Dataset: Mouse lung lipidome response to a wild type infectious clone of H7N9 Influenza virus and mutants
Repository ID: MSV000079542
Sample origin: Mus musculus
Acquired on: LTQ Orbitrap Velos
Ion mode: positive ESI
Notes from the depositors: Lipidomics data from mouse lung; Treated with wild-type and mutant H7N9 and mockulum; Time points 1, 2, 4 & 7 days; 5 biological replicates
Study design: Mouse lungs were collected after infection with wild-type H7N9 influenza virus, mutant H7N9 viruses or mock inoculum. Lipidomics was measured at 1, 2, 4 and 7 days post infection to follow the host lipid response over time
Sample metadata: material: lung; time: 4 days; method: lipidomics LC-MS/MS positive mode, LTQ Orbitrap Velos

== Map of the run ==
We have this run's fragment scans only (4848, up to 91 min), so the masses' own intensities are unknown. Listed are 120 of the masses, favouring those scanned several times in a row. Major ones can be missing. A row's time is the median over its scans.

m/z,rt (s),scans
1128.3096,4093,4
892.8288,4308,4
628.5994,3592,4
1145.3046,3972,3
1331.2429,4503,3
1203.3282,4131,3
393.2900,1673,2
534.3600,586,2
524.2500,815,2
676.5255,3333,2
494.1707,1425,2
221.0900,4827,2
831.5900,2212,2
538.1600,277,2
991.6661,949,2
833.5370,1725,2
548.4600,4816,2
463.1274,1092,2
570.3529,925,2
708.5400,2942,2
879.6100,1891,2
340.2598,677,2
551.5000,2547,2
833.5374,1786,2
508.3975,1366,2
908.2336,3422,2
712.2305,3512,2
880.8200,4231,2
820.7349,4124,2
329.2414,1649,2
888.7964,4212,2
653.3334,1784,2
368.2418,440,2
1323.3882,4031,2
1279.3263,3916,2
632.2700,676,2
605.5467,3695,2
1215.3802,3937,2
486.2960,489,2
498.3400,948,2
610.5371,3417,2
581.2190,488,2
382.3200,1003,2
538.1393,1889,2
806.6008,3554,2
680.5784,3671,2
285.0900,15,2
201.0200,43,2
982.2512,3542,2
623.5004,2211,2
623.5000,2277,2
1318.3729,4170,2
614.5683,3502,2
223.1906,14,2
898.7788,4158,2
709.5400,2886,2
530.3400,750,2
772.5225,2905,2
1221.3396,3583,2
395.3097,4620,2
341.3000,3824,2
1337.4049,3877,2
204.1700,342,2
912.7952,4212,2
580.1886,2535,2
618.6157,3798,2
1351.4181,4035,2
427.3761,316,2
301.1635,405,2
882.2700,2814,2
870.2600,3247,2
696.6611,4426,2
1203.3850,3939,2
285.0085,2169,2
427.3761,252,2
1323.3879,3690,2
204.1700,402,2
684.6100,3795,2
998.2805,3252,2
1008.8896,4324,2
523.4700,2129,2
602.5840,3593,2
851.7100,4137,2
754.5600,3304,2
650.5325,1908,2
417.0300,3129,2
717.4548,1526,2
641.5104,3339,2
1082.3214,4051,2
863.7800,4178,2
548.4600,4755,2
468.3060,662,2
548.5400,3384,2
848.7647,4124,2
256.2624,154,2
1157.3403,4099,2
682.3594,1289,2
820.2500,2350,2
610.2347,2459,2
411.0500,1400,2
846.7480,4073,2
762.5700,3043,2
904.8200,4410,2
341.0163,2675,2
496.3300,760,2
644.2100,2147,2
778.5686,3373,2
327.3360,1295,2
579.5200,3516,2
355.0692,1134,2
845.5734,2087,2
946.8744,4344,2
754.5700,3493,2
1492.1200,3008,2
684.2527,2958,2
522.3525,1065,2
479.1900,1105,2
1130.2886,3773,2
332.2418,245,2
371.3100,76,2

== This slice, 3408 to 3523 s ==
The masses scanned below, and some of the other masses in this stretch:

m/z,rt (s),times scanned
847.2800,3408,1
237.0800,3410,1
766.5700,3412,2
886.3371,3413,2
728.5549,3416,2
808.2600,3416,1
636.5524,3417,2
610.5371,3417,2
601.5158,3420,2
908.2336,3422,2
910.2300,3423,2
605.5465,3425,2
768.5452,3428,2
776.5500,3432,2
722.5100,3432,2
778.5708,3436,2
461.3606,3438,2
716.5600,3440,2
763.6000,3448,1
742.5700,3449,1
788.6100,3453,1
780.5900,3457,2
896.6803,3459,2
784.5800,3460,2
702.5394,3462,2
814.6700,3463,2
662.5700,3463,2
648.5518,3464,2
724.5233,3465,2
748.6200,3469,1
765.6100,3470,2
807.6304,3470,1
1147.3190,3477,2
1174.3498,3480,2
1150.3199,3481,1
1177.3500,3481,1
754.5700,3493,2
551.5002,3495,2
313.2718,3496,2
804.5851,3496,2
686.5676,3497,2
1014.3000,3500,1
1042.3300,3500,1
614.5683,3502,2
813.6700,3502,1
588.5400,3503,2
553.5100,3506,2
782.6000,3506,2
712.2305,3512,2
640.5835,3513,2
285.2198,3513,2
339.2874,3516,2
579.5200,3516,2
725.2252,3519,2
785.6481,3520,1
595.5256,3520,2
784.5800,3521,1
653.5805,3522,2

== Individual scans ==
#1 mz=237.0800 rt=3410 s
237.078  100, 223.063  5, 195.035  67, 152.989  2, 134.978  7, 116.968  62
Likely inorganic or metal-containing ion.

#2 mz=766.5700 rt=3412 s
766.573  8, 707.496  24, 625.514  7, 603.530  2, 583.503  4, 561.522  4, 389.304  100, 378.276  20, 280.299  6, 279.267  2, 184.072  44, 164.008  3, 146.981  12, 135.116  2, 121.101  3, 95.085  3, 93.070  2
Ion formula C44H81NO7P+; adduct and structure open.
Fragment ions:
- 184.072 = C5H15NO4P+
- 280.299 = C19H38N+
- 378.276 = C19H41NO4P+
- 389.304 = C25H41O3+
- 561.522 = C37H69O3+
- 625.514 = C34H74O7P+
- 707.496 = C41H72O7P+
- 766.573 = C44H81NO7P+ (precursor)

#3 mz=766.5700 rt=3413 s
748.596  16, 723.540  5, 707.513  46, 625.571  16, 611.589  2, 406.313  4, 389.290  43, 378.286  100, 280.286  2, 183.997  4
Tentative composition C44H81NO7P+.

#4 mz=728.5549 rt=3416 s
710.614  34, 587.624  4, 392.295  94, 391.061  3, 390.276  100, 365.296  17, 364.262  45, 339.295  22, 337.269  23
Tentative composition C41H79NO7P+. Likely class: Glycerophospholipids.
Fragment ions:
- 364.262 = C25H34NO+
- 392.295 = C27H38NO+

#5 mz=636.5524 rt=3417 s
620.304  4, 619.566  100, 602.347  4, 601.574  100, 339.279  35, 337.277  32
Likely inorganic or metal-containing ion.

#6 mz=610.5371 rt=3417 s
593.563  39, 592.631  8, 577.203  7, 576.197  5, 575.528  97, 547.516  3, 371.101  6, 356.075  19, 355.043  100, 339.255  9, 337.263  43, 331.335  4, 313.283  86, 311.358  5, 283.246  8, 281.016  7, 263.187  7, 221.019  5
Ion formula C37H72NO5+; adduct and structure open. This scan alone may not settle the call. Much of the strong signal is not assigned to this ion.

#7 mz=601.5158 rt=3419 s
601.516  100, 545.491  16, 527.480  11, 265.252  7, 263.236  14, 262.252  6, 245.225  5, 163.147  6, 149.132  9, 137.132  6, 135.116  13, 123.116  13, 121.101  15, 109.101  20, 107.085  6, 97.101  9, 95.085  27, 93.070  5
Tentative composition C39H69O4+.
Fragment ions:
- 93.070 = C7H9+
- 95.085 = C7H11+
- 97.101 = C7H13+
- 107.085 = C8H11+
- 109.101 = C8H13+
- 121.101 = C9H13+
- 123.116 = C9H15+
- 135.116 = C10H15+
- 137.132 = C10H17+
- 149.132 = C11H17+
- 163.147 = C12H19+
- 245.225 = C18H29+
- 263.236 = C18H31O+
- 265.252 = C18H33O+
- 527.480 = C36H63O2+
- 545.491 = C36H65O3+
- 601.516 = C39H69O4+ (precursor)

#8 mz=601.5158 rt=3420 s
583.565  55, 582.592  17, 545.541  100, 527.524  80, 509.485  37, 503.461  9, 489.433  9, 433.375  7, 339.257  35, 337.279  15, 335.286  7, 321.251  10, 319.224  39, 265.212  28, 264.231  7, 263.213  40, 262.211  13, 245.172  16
Tentative composition C39H69O4+. Much of the strong signal is not assigned to this ion.

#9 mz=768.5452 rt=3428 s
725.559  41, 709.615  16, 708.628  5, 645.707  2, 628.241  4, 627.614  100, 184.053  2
Tentative composition C41H80NNaO8P+. This scan alone may not settle the call. Much of the strong signal is not assigned to this ion.

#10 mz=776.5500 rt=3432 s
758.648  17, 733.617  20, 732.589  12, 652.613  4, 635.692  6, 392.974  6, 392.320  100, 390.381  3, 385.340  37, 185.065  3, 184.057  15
Tentative composition C43H80NNaO7P+. Another ion of the same compound would help confirm this.
Fragment ions:
- 184.057 = C6H11NNaO4+

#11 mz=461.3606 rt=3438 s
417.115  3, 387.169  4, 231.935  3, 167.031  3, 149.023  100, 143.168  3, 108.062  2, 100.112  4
C29H49O4+; most likely C29H48O4 as [M+H]+. No structure assigned. Likely class: Benzene and substituted derivatives.
Fragment ions:
- 149.023 = C8H5O3+
Chance of each structure for C29H48O4 [M+H]+:
- 1-O-decyl 2-O-undecyl benzene-1,2-dicarboxylate, CCCCCCCCCCCOC(=O)c1ccccc1C(=O)OCCCCCCCCCC, p=16%
- 2-henicosoxycarbonylbenzoic acid, CCCCCCCCCCCCCCCCCCCCCOC(=O)c1ccccc1C(=O)O, p=10%
- 2-O-heptan-2-yl 1-O-tetradecyl benzene-1,2-dicarboxylate, CCCCCCCCCCCCCCOC(=O)c1ccccc1C(=O)OC(C)CCCCC, p=3%
- something else, p=71%

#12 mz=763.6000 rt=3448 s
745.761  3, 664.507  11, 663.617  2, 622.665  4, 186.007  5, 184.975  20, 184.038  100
Tentatively the lipid PC 34:0 (C42H84NO8P, [M+H]+). The selected precursor is its M+1 isotope peak.

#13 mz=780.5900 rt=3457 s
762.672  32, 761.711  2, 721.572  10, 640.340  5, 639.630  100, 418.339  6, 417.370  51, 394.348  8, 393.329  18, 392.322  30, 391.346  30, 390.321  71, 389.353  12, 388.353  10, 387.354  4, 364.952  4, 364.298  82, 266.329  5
Ion formula C45H83NO7P+; adduct and structure open. Likely class: Glycerophospholipids. This scan alone may not settle the call.
Fragment ions:
- 417.370 = C28H49O2+
- 639.630 = C44H81NO+•

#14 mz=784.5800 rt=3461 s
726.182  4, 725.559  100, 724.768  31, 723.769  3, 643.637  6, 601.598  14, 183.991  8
Tentative composition C44H83NO8P+. This scan alone may not settle the call. Much of the strong signal is not assigned to this ion.

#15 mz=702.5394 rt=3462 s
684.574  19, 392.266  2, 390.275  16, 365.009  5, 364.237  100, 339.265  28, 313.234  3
Likely the lipid PE O-34:2 (C39H76NO7P, [M+H]+). This scan alone may not settle the call.
Fragment ions:
- 339.265 = C17H40O4P+
- 390.275 = C20H41NO4P+

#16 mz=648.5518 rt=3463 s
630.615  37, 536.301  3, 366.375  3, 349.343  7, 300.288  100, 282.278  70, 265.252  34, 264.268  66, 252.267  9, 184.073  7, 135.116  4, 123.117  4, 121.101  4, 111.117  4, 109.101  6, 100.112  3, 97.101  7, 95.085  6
Tentative formulas, best first: C40H74NO5+, score 0.50. The first would be C40H70O5 as [M+NH4]+. Assuming C40H74NO5+: fragment formulas: 300.288 C18H38NO2+, 282.278 C18H36NO+, 265.252 C18H33O+, 264.268 C18H34N+, 252.267 C17H34N+, 135.116 C10H15+, 109.101 C8H13+, 97.101 C7H13+, 95.085 C7H11+.

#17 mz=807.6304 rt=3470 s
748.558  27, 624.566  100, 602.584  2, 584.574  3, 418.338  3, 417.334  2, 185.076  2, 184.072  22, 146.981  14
[M+Na]+ of SM 40:2;O2, C45H89N2O6P.
Fragment ions:
- 146.981 = C2H5NaO4P+
- 624.566 = C40H75NNaO2+
- 748.558 = C42H80NNaO6P+

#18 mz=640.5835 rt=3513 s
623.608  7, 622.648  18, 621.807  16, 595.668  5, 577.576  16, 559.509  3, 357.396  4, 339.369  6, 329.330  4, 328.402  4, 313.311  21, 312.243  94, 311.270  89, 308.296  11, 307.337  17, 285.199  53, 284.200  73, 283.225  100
Tentative composition C39H78NO5+.

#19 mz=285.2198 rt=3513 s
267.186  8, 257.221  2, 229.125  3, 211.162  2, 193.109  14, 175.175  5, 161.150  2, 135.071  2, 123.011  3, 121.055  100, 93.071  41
Ion formula C20H29O+; adduct and structure open. This scan alone may not settle the call. Much of the strong signal is not assigned to this ion.

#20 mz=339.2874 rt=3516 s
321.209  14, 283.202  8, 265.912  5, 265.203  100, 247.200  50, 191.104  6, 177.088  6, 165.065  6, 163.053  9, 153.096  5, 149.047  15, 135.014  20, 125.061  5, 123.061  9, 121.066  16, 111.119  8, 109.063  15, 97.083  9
Ion formula C21H39O3+; adduct and structure open. This scan alone may not settle the call. Much of the strong signal is not assigned to this ion.

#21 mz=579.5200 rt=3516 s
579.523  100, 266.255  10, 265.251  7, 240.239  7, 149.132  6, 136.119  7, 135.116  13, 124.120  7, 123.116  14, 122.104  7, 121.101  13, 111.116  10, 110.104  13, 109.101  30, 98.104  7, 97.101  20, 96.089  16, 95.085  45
Fragments with one fitting formula: 149.132 C11H17+, 135.116 C10H15+, 123.116 C9H15+, 121.101 C9H13+, 111.116 C8H15+, 109.101 C8H13+, 97.101 C7H13+, 95.085 C7H11+.

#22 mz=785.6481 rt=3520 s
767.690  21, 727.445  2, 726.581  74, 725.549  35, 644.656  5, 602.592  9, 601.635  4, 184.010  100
Tentative composition C45H90N2O6P+.

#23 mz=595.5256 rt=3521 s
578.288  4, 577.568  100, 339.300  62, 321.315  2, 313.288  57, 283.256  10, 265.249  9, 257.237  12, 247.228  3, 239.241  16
Tentative composition C37H71O5+. This scan alone may not settle the call. Much of the strong signal is not assigned to this ion.

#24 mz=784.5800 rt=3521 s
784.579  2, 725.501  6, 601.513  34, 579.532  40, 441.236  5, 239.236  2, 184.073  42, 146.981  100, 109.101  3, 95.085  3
Tentative composition C42H84NNaO8P+. Likely class: Glycerophospholipids.
Fragment ions:
- 146.981 = C2H5NaO4P+
- 441.236 = C21H39NaO6P+
- 601.513 = C37H70NaO4+
- 784.579 = C42H84NNaO8P+ (precursor)

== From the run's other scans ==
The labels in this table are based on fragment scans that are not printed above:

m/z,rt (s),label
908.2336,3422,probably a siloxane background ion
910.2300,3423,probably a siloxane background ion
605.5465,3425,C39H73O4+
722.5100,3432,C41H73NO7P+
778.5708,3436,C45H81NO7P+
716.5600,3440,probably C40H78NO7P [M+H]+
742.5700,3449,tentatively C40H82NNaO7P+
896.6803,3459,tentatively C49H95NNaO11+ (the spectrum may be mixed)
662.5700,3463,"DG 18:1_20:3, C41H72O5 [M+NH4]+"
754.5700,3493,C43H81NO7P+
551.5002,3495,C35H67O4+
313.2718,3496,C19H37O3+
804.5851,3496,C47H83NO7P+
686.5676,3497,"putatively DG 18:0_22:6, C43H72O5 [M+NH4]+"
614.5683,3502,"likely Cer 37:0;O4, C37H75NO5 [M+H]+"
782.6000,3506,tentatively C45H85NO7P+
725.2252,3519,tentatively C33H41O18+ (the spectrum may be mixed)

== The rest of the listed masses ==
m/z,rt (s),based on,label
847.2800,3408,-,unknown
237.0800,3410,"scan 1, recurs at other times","probably an inorganic or metal-containing ion (perhaps background, or a peak's tail)"
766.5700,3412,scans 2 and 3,C44H81NO7P+
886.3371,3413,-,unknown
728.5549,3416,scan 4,tentatively C41H79NO7P+
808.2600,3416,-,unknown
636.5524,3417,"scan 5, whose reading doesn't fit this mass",unknown
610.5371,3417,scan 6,probably C37H72NO5+ (the spectrum may be mixed)
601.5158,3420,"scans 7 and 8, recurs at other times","tentatively C39H69O4+ (perhaps background, or a peak's tail)"
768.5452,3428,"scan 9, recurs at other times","tentatively C41H80NNaO8P+ (the spectrum may be mixed) (perhaps background, or a peak's tail)"
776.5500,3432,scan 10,tentatively C43H80NNaO7P+
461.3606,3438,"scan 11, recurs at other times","probably C29H48O4 [M+H]+ (perhaps background, or a peak's tail)"
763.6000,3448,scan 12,perhaps an isotope peak of C42H85NO8P+
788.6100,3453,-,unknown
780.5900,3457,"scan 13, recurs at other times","probably C45H83NO7P+ (perhaps background, or a peak's tail)"
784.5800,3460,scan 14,tentatively C44H83NO8P+ (the spectrum may be mixed)
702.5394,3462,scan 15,"likely PE O-34:2, C39H76NO7P [M+H]+"
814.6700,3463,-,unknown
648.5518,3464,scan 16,unknown
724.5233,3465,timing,probably [M+Na]+ of the molecule that gives 702.5394 (likely PE O-34:2)
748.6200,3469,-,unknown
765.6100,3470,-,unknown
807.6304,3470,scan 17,"SM 40:2;O2, C45H89N2O6P [M+Na]+"
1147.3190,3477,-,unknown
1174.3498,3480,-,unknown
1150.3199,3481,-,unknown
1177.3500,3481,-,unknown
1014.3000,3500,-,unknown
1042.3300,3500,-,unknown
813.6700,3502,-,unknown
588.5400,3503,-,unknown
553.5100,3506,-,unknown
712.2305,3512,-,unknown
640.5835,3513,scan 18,tentatively C39H78NO5+
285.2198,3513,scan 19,probably C20H29O+ (the spectrum may be mixed)
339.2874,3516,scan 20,probably C21H39O3+ (the spectrum may be mixed)
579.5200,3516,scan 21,unknown
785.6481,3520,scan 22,tentatively C45H90N2O6P+
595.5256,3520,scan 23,tentatively C37H71O5+ (the spectrum may be mixed)
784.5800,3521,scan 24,tentatively C42H84NNaO8P+
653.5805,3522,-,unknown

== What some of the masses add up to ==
- At 3462 s, 2 masses probably come from one molecule, likely PE O-34:2 (C39H76NO7P): 702.5394 [M+H]+ and 724.5233 [M+Na]+.